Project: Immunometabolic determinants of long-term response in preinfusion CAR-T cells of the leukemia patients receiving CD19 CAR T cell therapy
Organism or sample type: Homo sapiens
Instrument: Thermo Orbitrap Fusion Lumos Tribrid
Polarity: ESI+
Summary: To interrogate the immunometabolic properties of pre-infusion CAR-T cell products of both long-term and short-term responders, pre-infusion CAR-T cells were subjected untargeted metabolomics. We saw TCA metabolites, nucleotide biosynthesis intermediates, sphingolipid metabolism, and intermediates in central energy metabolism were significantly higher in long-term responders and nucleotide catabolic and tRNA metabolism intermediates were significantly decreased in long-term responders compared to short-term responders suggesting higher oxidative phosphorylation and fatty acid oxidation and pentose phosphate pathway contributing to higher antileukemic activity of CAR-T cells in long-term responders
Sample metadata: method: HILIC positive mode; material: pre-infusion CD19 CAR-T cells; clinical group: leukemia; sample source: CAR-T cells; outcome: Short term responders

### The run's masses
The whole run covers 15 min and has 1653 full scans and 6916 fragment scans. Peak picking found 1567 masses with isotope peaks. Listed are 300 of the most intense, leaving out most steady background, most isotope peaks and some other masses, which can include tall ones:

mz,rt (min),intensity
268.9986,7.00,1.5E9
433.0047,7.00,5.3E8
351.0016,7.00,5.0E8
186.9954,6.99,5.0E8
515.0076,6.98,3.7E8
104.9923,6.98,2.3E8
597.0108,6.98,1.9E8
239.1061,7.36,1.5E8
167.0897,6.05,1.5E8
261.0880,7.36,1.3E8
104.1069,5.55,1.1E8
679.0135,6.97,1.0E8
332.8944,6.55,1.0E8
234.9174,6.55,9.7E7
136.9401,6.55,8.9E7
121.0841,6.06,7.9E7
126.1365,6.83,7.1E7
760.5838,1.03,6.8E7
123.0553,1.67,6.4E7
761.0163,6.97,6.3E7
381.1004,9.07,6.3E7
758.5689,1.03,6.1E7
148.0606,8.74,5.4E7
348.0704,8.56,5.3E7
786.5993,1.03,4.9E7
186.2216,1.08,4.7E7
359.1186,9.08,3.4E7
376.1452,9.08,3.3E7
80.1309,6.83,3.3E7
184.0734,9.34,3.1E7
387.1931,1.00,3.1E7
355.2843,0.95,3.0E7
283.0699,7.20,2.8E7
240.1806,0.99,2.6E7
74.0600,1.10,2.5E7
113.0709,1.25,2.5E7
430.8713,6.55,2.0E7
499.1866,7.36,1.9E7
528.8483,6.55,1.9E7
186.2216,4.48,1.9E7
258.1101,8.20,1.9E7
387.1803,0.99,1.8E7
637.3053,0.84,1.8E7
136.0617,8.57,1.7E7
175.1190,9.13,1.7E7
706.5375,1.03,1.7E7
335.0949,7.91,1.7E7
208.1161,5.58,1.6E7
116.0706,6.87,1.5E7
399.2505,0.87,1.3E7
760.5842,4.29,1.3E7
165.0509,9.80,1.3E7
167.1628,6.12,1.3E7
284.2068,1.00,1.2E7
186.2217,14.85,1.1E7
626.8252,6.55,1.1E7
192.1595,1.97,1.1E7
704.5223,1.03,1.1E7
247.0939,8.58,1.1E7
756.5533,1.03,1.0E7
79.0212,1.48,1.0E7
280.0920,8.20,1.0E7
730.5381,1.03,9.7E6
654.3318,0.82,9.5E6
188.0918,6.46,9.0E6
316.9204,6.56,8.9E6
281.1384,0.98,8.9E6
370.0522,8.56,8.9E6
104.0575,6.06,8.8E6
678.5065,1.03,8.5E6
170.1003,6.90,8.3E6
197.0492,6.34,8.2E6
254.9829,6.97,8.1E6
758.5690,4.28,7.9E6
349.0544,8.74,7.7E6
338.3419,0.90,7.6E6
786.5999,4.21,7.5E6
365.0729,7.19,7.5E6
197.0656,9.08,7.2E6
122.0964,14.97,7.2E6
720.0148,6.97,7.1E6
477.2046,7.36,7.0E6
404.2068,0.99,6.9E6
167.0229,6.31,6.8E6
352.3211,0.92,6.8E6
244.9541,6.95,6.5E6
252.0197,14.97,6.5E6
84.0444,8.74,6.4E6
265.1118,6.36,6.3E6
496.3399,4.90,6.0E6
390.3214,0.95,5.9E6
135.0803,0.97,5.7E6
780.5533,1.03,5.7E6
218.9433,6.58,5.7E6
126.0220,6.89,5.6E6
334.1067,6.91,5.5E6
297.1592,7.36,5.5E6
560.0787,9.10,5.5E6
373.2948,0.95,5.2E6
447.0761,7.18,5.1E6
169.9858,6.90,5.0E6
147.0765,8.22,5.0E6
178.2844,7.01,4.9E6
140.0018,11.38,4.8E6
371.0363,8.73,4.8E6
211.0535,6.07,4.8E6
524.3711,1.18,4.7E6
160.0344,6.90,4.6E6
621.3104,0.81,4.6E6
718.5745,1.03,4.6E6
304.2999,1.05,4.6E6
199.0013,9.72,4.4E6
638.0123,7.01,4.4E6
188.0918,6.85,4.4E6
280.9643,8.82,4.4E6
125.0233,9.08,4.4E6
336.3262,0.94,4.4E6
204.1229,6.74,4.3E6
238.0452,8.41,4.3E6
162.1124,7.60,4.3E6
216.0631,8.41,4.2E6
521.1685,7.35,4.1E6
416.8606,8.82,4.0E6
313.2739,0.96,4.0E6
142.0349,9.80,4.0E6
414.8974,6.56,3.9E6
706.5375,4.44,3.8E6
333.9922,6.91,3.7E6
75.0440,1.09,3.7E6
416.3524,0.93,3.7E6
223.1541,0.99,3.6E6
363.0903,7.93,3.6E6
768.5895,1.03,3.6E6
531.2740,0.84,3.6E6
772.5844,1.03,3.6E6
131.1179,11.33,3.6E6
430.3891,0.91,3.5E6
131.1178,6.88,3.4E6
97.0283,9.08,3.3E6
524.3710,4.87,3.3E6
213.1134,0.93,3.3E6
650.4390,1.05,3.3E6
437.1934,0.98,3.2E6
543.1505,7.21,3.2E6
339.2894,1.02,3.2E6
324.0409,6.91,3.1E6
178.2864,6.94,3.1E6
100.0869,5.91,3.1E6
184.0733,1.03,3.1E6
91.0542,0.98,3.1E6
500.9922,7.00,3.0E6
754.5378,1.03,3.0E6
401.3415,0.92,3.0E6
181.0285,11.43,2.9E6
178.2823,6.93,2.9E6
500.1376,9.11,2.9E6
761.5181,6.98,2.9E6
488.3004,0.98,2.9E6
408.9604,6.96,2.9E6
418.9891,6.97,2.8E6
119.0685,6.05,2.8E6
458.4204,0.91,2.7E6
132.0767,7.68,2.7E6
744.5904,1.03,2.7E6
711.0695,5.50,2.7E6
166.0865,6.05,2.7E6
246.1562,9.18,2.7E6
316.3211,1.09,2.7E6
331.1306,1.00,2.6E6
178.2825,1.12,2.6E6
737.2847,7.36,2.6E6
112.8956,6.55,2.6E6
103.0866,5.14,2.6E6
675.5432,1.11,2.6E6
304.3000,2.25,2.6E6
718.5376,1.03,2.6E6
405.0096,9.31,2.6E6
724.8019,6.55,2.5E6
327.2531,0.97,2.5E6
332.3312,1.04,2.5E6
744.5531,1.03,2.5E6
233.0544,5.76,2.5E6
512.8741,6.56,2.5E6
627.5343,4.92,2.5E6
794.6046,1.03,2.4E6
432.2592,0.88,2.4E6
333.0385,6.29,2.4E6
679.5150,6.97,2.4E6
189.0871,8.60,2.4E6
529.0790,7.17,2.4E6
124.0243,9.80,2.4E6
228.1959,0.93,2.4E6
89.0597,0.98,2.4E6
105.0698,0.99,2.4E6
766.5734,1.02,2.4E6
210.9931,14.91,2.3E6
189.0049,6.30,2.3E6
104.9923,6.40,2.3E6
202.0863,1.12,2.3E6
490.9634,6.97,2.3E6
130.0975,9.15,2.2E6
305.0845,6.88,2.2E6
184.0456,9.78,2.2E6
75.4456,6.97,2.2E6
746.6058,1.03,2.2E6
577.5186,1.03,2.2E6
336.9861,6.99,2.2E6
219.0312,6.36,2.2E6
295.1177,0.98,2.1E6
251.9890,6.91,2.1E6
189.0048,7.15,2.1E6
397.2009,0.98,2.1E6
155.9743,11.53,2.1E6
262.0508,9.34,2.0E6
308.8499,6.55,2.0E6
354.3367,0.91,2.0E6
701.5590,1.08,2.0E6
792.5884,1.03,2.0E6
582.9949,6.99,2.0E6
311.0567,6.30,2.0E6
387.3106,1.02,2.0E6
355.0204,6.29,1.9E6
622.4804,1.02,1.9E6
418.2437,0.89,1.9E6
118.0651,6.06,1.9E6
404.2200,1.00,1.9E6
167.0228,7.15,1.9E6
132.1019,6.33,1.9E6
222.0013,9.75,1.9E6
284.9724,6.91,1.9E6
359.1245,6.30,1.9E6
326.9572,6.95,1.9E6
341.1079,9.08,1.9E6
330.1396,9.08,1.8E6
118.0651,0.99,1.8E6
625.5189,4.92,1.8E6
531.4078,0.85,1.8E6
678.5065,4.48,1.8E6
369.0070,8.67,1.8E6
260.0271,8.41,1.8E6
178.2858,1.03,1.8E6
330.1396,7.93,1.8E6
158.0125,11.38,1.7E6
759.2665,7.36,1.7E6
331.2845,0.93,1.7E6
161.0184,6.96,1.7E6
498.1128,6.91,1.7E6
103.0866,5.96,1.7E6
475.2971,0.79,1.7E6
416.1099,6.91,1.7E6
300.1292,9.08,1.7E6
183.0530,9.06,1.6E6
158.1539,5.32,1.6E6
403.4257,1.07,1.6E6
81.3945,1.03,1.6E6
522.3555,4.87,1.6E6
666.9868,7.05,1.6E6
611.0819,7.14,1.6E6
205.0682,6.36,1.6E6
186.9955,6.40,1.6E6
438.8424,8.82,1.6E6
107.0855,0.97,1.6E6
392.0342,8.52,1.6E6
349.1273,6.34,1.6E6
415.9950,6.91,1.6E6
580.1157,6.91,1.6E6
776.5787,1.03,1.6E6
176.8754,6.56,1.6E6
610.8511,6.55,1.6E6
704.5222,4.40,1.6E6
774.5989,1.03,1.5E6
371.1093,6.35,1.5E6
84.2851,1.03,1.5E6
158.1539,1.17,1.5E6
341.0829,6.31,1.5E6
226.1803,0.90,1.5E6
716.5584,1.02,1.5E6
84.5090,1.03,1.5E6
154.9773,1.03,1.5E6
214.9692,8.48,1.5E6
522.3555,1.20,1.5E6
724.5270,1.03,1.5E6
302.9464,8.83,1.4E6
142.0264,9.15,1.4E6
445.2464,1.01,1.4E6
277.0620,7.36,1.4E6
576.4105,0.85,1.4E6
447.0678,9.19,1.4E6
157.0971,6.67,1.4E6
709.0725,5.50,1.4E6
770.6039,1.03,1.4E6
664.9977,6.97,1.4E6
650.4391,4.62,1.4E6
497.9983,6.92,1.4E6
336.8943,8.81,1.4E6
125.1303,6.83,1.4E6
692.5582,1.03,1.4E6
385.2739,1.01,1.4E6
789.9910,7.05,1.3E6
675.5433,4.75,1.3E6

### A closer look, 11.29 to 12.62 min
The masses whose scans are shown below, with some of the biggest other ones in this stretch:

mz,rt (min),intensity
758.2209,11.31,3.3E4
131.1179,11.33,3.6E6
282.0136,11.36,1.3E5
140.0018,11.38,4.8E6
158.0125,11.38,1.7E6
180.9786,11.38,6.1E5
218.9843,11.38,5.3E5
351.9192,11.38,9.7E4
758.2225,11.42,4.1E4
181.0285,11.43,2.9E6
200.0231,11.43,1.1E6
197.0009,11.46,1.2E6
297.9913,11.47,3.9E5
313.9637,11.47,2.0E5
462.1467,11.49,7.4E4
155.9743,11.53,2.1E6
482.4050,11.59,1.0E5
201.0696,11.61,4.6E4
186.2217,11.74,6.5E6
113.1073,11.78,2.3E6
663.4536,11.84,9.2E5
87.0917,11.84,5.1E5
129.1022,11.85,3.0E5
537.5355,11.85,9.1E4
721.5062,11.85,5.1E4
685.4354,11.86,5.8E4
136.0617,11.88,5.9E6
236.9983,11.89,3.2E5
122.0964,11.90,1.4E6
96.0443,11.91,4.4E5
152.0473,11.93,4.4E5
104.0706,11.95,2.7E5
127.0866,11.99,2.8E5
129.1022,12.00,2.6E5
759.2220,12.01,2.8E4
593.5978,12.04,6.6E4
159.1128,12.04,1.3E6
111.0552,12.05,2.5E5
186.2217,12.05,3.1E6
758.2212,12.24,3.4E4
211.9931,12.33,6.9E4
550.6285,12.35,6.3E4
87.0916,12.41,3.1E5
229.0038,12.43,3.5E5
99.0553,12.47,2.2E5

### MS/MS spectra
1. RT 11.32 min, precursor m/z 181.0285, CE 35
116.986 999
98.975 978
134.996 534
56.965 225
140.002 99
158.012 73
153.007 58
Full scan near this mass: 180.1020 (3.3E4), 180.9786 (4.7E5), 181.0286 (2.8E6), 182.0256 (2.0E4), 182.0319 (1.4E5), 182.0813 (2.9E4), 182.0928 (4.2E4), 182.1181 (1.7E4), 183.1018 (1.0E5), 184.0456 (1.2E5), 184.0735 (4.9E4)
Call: Reads as inorganic or metal-containing ion. (p = 0.80)

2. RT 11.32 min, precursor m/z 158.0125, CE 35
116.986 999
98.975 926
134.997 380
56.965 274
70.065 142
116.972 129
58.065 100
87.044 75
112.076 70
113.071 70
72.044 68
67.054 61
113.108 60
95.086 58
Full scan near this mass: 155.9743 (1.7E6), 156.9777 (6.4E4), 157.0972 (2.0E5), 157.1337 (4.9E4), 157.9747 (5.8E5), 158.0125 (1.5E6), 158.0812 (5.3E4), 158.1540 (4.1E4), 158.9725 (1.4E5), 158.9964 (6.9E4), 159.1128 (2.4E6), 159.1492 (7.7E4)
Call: No confident formula. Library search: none.

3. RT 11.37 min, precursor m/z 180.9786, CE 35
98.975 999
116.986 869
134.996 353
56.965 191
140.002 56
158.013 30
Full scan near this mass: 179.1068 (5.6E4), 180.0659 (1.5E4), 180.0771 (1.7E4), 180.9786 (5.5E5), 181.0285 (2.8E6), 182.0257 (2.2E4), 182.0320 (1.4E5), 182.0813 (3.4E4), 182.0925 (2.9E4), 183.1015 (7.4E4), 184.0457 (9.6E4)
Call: Likely calcium adduct ion: CaC4H3N3O3+. (p = 0.65) The spectrum may be mixed.

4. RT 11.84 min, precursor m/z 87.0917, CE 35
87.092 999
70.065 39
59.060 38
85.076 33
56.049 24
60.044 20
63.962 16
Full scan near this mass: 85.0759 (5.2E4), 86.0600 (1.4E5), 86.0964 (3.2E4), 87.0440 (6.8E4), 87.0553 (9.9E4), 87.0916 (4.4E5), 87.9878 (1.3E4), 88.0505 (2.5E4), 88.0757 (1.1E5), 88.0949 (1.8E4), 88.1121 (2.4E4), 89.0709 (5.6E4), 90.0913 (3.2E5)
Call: Composition C4H11N2+; not identified further. (p = 1.00).
Peak assignments: 56.049 C3H6N+ (CH5N lost) | 59.060 C2H7N2+ (C2H4 lost) | 70.065 C4H8N+ (NH3 lost) | 87.092 precursor

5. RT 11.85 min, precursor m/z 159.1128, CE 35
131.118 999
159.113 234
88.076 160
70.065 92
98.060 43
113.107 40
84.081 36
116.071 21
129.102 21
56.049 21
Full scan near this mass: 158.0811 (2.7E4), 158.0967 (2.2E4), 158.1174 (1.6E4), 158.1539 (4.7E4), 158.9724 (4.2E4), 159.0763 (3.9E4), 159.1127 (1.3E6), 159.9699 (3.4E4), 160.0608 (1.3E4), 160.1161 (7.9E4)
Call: Composition C7H15N2O2+; not identified further. (p = 1.00).
Peak assignments: 70.065 C4H8N+ (C3H7NO2 lost) | 88.076 C4H10NO+ (C3H5NO lost) | 98.060 C5H8NO+ (C2H7NO lost) | 113.107 C6H13N2+ (CH2O2 lost) | 131.118 C6H15N2O+ (CO lost) | 159.113 precursor

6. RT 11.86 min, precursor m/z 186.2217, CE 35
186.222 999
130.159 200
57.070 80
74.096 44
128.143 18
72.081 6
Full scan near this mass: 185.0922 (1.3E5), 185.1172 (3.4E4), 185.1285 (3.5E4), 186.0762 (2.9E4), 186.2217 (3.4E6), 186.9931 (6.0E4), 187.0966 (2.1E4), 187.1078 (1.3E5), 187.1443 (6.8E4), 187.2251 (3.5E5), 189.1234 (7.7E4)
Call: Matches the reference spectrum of Tributylamine. Formula C12H27N, ion [M+H]+, structure CCCCN(CCCC)CCCC. Stereochemistry is not determined.
Peak assignments: 57.070 C4H9+ | 72.081 C4H10N+ | 74.096 C4H12N+ | 128.143 C8H18N+ (C4H10 lost) | 130.159 C8H20N+ (C4H8 lost) | 186.222 precursor

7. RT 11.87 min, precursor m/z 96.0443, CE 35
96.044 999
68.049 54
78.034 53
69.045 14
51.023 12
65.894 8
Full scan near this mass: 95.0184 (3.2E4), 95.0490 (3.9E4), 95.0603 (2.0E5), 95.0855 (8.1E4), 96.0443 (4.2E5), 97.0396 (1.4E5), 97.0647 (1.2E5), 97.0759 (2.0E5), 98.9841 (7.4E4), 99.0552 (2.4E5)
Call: Ion C5H6NO+, likely [M+H]+ of C5H5NO; structure open. (p = 0.98).
Ranked candidates for C5H5NO [M+H]+: 3-hydroxypyridine, Oc1cccnc1: 31% | 2-Pyridone, O=c1cccc[nH]1: 11% | 4-Pyridinol, O=c1cc[nH]cc1: 10% | other: 48%
Peak assignments: 51.023 C4H3+ (CH3NO lost) | 68.049 C4H6N+ (CO lost) | 78.034 C5H4N+ (H2O lost) | 96.044 precursor

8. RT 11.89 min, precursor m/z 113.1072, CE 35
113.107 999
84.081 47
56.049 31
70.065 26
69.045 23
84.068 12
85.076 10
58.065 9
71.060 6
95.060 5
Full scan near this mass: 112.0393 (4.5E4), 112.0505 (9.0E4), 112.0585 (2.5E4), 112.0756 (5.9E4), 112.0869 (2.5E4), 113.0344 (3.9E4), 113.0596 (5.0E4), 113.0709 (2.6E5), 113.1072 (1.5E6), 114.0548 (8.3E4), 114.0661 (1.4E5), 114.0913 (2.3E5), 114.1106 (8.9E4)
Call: Putatively 1,4-Diazabicyclo[2.2.2]octane (C6H12N2, [M+H]+): C1CN2CCN1CC2.
Peak assignments: 56.049 C3H6N+ (C3H7N lost) | 58.065 C3H8N+ (C3H5N lost) | 70.065 C4H8N+ (C2H5N lost) | 84.081 C5H10N+ (CH3N lost) | 113.107 precursor

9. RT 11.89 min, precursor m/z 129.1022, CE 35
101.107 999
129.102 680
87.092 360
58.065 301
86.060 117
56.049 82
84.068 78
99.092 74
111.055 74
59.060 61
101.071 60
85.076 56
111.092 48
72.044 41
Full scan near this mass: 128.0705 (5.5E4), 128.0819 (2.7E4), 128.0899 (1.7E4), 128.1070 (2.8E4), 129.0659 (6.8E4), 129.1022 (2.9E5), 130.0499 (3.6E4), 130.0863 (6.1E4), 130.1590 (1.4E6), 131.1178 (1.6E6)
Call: Ion C6H13N2O+, likely [M+H]+ of C6H12N2O; structure open. (p = 0.98).
Ranked candidates for C6H12N2O [M+H]+: 4-methylpiperazine-1-carbaldehyde, CN1CCN(C=O)CC1: 35% | 1-Acetylpiperazine, CC(=O)N1CCNCC1: 4% | other: 61%
Peak assignments: 56.049 C3H6N+ (C3H7NO lost) | 58.065 C3H8N+ (C3H5NO lost) | 59.060 C2H7N2+ (C4H6O lost) | 72.044 C3H6NO+ (C3H7N lost) | 85.076 C4H9N2+ (C2H4O lost) | 86.060 C4H8NO+ (C2H5N lost) | 87.092 C4H11N2+ (C2H2O lost) | 99.092 C5H11N2+ (CH2O lost) | 101.071 C4H9N2O+ (C2H4 lost) | 101.107 C5H13N2+ (CO lost) | 111.092 C6H11N2+ (H2O lost) | 129.102 precursor

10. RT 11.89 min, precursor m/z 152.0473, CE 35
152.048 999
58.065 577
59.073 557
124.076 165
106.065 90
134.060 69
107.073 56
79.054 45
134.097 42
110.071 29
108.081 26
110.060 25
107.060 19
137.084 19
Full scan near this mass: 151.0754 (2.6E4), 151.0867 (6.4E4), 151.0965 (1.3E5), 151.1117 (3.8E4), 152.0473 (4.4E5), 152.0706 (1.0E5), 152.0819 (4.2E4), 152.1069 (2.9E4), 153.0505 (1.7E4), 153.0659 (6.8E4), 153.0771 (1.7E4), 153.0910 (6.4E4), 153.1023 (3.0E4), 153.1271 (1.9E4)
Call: Composition C6H11KNO+; not identified further. This ion alone may not settle the call. (p = 0.98).
Peak assignments: 58.065 C3H8N+ (C3H3KO lost) | 79.054 C6H7+ | 152.048 precursor

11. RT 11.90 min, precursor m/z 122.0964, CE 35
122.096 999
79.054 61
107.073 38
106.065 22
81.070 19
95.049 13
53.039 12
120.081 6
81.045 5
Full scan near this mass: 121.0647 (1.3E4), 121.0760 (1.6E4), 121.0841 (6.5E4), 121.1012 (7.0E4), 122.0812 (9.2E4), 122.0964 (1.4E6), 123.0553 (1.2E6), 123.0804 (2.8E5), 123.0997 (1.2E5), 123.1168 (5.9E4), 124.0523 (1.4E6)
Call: Composition C8H12N+; not identified further. (p = 1.00). Likely class: Pyridines and derivatives.
Peak assignments: 53.039 C4H5+ (C4H7N lost) | 79.054 C6H7+ (C2H5N lost) | 81.070 C6H9+ (C2H3N lost) | 106.065 C7H8N+ (CH4 lost) | 107.073 C7H9N+• | 122.096 precursor

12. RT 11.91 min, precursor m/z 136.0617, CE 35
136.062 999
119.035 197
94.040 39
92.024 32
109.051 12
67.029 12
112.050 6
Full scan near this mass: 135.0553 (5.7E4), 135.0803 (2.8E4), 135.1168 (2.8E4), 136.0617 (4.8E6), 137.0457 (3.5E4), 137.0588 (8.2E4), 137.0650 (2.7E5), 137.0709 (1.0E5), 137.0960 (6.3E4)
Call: Putatively Adenine (C5H5N5, [M+H]+): n1cnc(N)c2nc[nH]c12. Compound class: Organoheterocyclic compounds > Imidazopyrimidines.
Peak assignments: 67.029 C3H3N2+ (C2H3N3 lost) | 92.024 C4H2N3+ (CH4N2 lost) | 94.040 C4H4N3+ (CH2N2 lost) | 109.051 C4H5N4+ (HCN lost) | 119.035 C5H3N4+ (NH3 lost) | 136.062 precursor

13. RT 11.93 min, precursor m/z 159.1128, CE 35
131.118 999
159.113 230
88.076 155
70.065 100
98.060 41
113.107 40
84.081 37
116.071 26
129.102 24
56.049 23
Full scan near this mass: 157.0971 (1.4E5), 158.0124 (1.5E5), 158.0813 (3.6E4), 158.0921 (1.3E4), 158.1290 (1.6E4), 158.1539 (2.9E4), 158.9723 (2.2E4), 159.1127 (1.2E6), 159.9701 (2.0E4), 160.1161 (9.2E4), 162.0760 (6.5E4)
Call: Composition C7H15N2O2+; not identified further. (p = 1.00). Likely class: Diazinanes.
Peak assignments: 70.065 C4H8N+ (C3H7NO2 lost) | 88.076 C4H10NO+ (C3H5NO lost) | 98.060 C5H8NO+ (C2H7NO lost) | 113.107 C6H13N2+ (CH2O2 lost) | 131.118 C6H15N2O+ (CO lost) | 159.113 precursor

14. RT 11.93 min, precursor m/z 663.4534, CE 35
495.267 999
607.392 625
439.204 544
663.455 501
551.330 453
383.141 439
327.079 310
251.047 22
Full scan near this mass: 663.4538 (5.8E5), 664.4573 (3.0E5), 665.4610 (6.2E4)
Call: Tentative: Tris(2,4-di-tert-butylphenyl)phosphate (C42H63O4P, [M+H]+), CC(C)(C)c1ccc(OP(=O)(Oc2ccc(C(C)(C)C)cc2C(C)(C)C)Oc2ccc(C(C)(C)C)cc2C(C)(C)C)c(C(C)(C)C)c1, or a close isomer. (Organic acids and derivatives / Organic phosphoric acids and derivatives).
Peak assignments: 383.141 C22H24O4P+ | 439.204 C26H32O4P+ | 495.267 C30H40O4P+ | 551.330 C34H48O4P+ | 607.392 C38H56O4P+ (C4H8 lost) | 663.455 precursor

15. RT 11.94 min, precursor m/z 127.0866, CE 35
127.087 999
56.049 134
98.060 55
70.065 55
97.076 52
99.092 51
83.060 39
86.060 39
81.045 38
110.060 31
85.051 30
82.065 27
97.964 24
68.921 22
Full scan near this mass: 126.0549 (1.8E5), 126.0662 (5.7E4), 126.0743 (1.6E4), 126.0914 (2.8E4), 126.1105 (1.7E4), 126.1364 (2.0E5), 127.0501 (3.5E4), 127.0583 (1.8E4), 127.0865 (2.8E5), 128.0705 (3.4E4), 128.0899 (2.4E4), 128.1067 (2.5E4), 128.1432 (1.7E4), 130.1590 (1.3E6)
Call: Composition C6H11N2O+; not identified further. (p = 1.00).
Peak assignments: 56.049 C3H6N+ (C3H5NO lost) | 70.065 C4H8N+ (C2H3NO lost) | 81.045 C4H5N2+ (C2H6O lost) | 82.065 C5H8N+ (CH3NO lost) | 83.060 C4H7N2+ (C2H4O lost) | 86.060 C4H8NO+ (C2H3N lost) | 97.076 C5H9N2+ (CH2O lost) | 98.060 C5H8NO+ (CH3N lost) | 99.092 C5H11N2+ (CO lost) | 110.060 C6H8NO+ (NH3 lost) | 127.087 precursor

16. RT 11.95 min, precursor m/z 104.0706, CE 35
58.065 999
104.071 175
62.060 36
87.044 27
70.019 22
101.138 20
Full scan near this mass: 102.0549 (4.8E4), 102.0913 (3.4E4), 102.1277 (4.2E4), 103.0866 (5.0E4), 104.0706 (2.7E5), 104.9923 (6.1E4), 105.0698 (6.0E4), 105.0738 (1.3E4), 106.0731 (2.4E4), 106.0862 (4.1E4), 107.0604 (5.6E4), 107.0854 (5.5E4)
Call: Ion C4H10NO2+, likely [M+H]+ of C4H9NO2; structure open. (p = 0.77). Likely class: Carboxylic acids and derivatives.
Ranked candidates for C4H9NO2 [M+H]+: Dimethylglycine, CN(C)CC(=O)O: 27% | N-Ethylglycine, CCNCC(=O)O: 7% | 3-amino-1-hydroxybutan-2-one, CC(N)C(=O)CO: 4% | other: 62%
Peak assignments: 58.065 C3H8N+ (CH2O2 lost) | 104.071 precursor

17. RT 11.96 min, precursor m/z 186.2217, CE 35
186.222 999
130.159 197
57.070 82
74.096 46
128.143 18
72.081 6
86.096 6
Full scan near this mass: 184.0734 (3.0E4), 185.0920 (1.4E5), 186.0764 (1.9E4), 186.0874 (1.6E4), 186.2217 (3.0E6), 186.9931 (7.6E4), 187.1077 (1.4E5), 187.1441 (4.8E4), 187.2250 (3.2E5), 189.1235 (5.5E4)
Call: C12H27N, seen as [M+H]+. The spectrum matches Tributylamine, CCCCN(CCCC)CCCC (MSI level 2).
Peak assignments: 57.070 C4H9+ | 72.081 C4H10N+ | 74.096 C4H12N+ | 86.096 C5H12N+ | 128.143 C8H18N+ (C4H10 lost) | 130.159 C8H20N+ (C4H8 lost) | 186.222 precursor

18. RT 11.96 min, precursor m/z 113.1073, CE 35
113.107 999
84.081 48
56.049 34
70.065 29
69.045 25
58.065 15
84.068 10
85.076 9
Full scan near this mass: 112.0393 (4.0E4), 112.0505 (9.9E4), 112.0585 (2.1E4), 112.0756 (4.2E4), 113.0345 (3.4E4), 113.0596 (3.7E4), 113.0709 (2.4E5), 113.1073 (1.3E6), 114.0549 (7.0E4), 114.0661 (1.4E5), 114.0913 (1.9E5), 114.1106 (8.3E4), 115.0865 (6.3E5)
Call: Neutral formula C6H12N2 ([M+H]+); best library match 1,4-Diazabicyclo[2.2.2]octane, SMILES C1CN2CCN1CC2.
Peak assignments: 56.049 C3H6N+ (C3H7N lost) | 58.065 C3H8N+ (C3H5N lost) | 70.065 C4H8N+ (C2H5N lost) | 84.081 C5H10N+ (CH3N lost) | 113.107 precursor

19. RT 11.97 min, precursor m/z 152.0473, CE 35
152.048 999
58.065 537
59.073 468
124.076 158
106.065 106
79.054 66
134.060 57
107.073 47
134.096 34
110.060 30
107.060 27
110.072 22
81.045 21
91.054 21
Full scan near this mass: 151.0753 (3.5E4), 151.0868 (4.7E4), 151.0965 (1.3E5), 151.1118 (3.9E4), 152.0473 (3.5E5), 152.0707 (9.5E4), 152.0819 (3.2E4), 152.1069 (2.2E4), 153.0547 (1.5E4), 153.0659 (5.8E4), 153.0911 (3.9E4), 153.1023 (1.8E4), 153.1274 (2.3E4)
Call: Composition C6H11KNO+; not identified further. This ion alone may not settle the call. (p = 0.98).
Peak assignments: 58.065 C3H8N+ (C3H3KO lost) | 79.054 C6H7+ | 152.048 precursor

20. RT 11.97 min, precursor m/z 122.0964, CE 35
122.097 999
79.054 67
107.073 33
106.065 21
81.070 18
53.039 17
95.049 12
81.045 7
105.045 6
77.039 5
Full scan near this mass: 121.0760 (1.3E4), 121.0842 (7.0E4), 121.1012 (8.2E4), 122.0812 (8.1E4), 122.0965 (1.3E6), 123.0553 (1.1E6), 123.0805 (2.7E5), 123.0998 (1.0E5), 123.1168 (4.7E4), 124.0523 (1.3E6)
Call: Ion C8H12N+, likely [M+H]+ of C8H11N; structure open. (p = 0.99). Likely class: Pyridines and derivatives.
Ranked candidates for C8H11N [M+H]+: 2,4,6-Trimethylpyridine, Cc1cc(C)nc(C)c1: 41% | 2,3,6-trimethylpyridine, Cc1ccc(C)c(C)n1: 6% | other: 53%
Peak assignments: 53.039 C4H5+ (C4H7N lost) | 77.039 C6H5+ (C2H7N lost) | 79.054 C6H7+ (C2H5N lost) | 81.070 C6H9+ (C2H3N lost) | 106.065 C7H8N+ (CH4 lost) | 107.073 C7H9N+• | 122.097 precursor

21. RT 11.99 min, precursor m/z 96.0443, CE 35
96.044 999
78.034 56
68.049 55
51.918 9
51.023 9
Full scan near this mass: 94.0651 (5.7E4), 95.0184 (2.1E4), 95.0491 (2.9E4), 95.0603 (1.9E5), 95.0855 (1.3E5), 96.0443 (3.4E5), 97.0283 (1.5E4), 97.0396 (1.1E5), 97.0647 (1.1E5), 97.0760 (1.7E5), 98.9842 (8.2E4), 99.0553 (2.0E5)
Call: Ion C5H6NO+, likely [M+H]+ of C5H5NO; structure open. (p = 0.97).
Ranked candidates for C5H5NO [M+H]+: 3-hydroxypyridine, Oc1cccnc1: 31% | 2-Pyridone, O=c1cccc[nH]1: 11% | 4-Pyridinol, O=c1cc[nH]cc1: 10% | other: 48%
Peak assignments: 51.023 C4H3+ (CH3NO lost) | 68.049 C4H6N+ (CO lost) | 78.034 C5H4N+ (H2O lost) | 96.044 precursor

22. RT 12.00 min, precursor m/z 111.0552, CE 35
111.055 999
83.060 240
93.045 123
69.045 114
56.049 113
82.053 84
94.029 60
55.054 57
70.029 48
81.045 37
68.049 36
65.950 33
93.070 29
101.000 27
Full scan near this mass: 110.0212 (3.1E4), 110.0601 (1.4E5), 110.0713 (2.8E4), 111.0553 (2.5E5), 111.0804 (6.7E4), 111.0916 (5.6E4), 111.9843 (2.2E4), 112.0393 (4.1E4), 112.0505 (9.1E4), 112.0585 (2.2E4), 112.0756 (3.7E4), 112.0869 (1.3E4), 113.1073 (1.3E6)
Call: Ion C5H7N2O+, likely [M+H]+ of C5H6N2O; structure open. (p = 0.97).
Ranked candidates for C5H6N2O [M+H]+: 1-(1H-imidazol-5-yl)ethanone, CC(=O)c1cnc[nH]1: 6% | 4-methylpyrimidin-2-ol, Cc1ccnc(=O)[nH]1: 4% | 4-amino-1H-pyridin-2-one, Nc1cc[nH]c(=O)c1: 3% | 1,2-diazabicyclo[3.2.0]hept-3-en-6-one, O=C1CN2NC=CC12: 3% | other: 84%
Peak assignments: 55.054 C4H7+ (CN2O lost) | 56.049 C3H6N+ (C2HNO lost) | 68.049 C4H6N+ (HNCO lost) | 69.045 C3H5N2+ (C2H2O lost) | 70.029 C3H4NO+ (C2H3N lost) | 81.045 C4H5N2+ (CH2O lost) | 83.060 C4H7N2+ (CO lost) | 93.045 C5H5N2+ (H2O lost) | 94.029 C5H4NO+ (NH3 lost) | 111.055 precursor

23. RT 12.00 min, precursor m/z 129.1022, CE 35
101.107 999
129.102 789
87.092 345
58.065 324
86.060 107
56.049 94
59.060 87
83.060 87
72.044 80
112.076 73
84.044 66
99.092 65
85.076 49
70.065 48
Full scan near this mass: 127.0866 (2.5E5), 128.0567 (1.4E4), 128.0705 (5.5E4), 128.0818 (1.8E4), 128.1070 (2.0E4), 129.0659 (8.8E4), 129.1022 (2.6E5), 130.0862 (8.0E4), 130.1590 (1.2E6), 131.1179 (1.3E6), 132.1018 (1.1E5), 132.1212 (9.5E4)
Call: Ion C6H13N2O+, likely [M+H]+ of C6H12N2O; structure open. (p = 0.98).
Ranked candidates for C6H12N2O [M+H]+: 4-methylpiperazine-1-carbaldehyde, CN1CCN(C=O)CC1: 35% | 1-Acetylpiperazine, CC(=O)N1CCNCC1: 4% | other: 61%
Peak assignments: 56.049 C3H6N+ (C3H7NO lost) | 58.065 C3H8N+ (C3H5NO lost) | 59.060 C2H7N2+ (C4H6O lost) | 70.065 C4H8N+ (C2H5NO lost) | 72.044 C3H6NO+ (C3H7N lost) | 83.060 C4H7N2+ (C2H6O lost) | 84.044 C4H6NO+ (C2H7N lost) | 85.076 C4H9N2+ (C2H4O lost) | 86.060 C4H8NO+ (C2H5N lost) | 87.092 C4H11N2+ (C2H2O lost) | 99.092 C5H11N2+ (CH2O lost) | 101.107 C5H13N2+ (CO lost) | 112.076 C6H10NO+ (NH3 lost) | 129.102 precursor

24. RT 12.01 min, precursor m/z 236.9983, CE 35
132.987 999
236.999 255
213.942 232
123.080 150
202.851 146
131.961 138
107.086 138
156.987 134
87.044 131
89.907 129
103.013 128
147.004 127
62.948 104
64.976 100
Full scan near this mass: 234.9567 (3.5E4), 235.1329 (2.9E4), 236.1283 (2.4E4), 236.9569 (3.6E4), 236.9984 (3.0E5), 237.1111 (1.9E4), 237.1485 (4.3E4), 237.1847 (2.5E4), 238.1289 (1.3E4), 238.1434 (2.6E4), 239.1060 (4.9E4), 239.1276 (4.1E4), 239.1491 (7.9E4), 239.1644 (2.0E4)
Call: Reads as inorganic or metal-containing ion. (p = 0.65)

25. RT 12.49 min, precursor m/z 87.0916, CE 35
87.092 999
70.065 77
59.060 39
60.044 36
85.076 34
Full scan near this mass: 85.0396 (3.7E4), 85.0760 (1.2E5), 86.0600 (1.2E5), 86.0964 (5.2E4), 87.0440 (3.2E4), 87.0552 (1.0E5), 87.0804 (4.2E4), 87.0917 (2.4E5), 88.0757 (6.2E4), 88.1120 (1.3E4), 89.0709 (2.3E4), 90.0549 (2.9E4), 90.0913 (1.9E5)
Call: [M+H]+ of C4H10N2; a weak lead is Piperazine, C1CNCCN1 or something close to it. (p = 0.52).
Ranked candidates for C4H10N2 [M+H]+: Piperazine, C1CNCCN1: 47% | other: 53%
Peak assignments: 59.060 C2H7N2+ (C2H4 lost) | 70.065 C4H8N+ (NH3 lost) | 87.092 precursor

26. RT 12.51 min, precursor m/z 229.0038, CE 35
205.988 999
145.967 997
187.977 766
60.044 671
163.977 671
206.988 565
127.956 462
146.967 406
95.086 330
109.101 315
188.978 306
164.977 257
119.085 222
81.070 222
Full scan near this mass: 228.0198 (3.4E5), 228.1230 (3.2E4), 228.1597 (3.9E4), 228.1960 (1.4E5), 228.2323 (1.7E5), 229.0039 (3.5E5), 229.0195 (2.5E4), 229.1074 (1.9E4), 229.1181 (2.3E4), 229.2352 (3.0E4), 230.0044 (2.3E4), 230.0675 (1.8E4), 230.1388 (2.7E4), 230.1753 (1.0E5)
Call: Reads as inorganic or metal-containing ion. This scan alone may not settle the call. (p = 0.78)

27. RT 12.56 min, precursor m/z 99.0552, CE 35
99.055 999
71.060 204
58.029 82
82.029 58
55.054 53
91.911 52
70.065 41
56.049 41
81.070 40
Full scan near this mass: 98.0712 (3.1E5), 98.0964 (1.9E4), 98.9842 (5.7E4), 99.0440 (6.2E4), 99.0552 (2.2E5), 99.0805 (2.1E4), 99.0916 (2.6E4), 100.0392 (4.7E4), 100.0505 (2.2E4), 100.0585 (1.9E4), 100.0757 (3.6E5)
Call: Composition C4H7N2O+; not identified further. This scan alone may not settle the call. (p = 0.98).
Peak assignments: 56.049 C3H6N+ (HNCO lost) | 58.029 C2H4NO+ (C2H3N lost) | 71.060 C3H7N2+ (CO lost) | 82.029 C4H4NO+ (NH3 lost) | 99.055 precursor

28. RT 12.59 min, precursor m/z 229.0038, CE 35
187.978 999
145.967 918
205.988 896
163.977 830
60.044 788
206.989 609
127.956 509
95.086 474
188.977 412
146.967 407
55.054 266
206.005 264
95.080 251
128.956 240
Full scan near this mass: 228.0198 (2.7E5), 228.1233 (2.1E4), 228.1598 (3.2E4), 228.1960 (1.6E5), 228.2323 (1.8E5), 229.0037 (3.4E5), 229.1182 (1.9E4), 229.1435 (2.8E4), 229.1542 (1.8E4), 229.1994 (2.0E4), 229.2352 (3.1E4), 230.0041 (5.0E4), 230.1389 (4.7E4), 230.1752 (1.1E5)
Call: Reads as inorganic or metal-containing ion. This scan alone may not settle the call. (p = 0.78)

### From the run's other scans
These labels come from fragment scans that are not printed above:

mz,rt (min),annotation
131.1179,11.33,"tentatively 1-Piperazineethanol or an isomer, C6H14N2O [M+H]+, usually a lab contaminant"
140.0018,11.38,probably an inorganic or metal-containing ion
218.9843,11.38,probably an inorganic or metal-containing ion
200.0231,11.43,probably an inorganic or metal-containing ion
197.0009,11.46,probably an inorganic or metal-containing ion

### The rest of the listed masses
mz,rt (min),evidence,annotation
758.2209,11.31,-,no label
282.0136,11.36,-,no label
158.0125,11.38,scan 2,no label
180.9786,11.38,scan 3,probably a calcium adduct ion
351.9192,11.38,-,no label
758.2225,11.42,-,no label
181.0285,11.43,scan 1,probably an inorganic or metal-containing ion
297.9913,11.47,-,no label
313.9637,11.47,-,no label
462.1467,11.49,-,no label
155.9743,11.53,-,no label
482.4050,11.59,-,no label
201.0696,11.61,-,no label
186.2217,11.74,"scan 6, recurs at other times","putatively Tributylamine, C12H27N [M+H]+, usually a lab contaminant (perhaps background, or a peak's tail)"
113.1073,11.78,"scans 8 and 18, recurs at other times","putatively 1,4-Diazabicyclo[2.2.2]octane, C6H12N2 [M+H]+, usually a lab contaminant (perhaps background, or a peak's tail)"
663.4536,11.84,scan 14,"tentatively Tris(2,4-di-tert-butylphenyl)phosphate or an isomer, C42H63O4P [M+H]+, usually a lab contaminant"
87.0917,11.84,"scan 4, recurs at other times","C4H11N2+ (perhaps background, or a peak's tail)"
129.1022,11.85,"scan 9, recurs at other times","probably C6H12N2O [M+H]+ (perhaps background, or a peak's tail)"
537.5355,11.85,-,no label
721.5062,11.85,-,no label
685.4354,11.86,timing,"probably [M+Na]+ of the molecule that gives 663.4536 (tentatively Tris(2,4-di-tert-butylphenyl)phosphate or an isomer), usually a lab contaminant"
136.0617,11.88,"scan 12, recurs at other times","putatively Adenine, C5H5N5 [M+H]+ (perhaps background, or a peak's tail)"
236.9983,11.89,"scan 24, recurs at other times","probably an inorganic or metal-containing ion (perhaps background, or a peak's tail)"
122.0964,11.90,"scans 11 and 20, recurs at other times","probably C8H11N [M+H]+ (perhaps background, or a peak's tail)"
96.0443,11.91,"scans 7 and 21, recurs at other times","probably C5H5NO [M+H]+ (perhaps background, or a peak's tail)"
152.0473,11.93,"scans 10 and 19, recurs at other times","probably C6H11KNO+ (perhaps background, or a peak's tail)"
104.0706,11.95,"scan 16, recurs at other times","probably C4H9NO2 [M+H]+ (perhaps background, or a peak's tail)"
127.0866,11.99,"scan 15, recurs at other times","C6H11N2O+ (perhaps background, or a peak's tail)"
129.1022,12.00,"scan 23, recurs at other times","probably C6H12N2O [M+H]+ (perhaps background, or a peak's tail)"
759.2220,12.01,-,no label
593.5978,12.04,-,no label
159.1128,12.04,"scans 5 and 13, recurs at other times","C7H15N2O2+ (perhaps background, or a peak's tail)"
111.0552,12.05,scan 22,probably C5H6N2O [M+H]+
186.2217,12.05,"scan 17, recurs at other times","putatively Tributylamine, C12H27N [M+H]+, usually a lab contaminant (perhaps background, or a peak's tail)"
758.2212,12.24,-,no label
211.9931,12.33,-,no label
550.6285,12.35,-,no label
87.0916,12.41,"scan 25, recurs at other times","tentatively Piperazine or an isomer, C4H10N2 [M+H]+ (perhaps background, or a peak's tail)"
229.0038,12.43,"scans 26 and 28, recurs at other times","probably an inorganic or metal-containing ion (perhaps background, or a peak's tail)"
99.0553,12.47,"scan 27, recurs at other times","probably C4H7N2O+ (perhaps background, or a peak's tail)"

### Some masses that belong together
- At 11.84 min, 2 masses probably come from one molecule, tentatively Tris(2,4-di-tert-butylphenyl)phosphate or an isomer (C42H63O4P), usually a lab contaminant: 663.4536 [M+H]+ and 685.4354 [M+Na]+.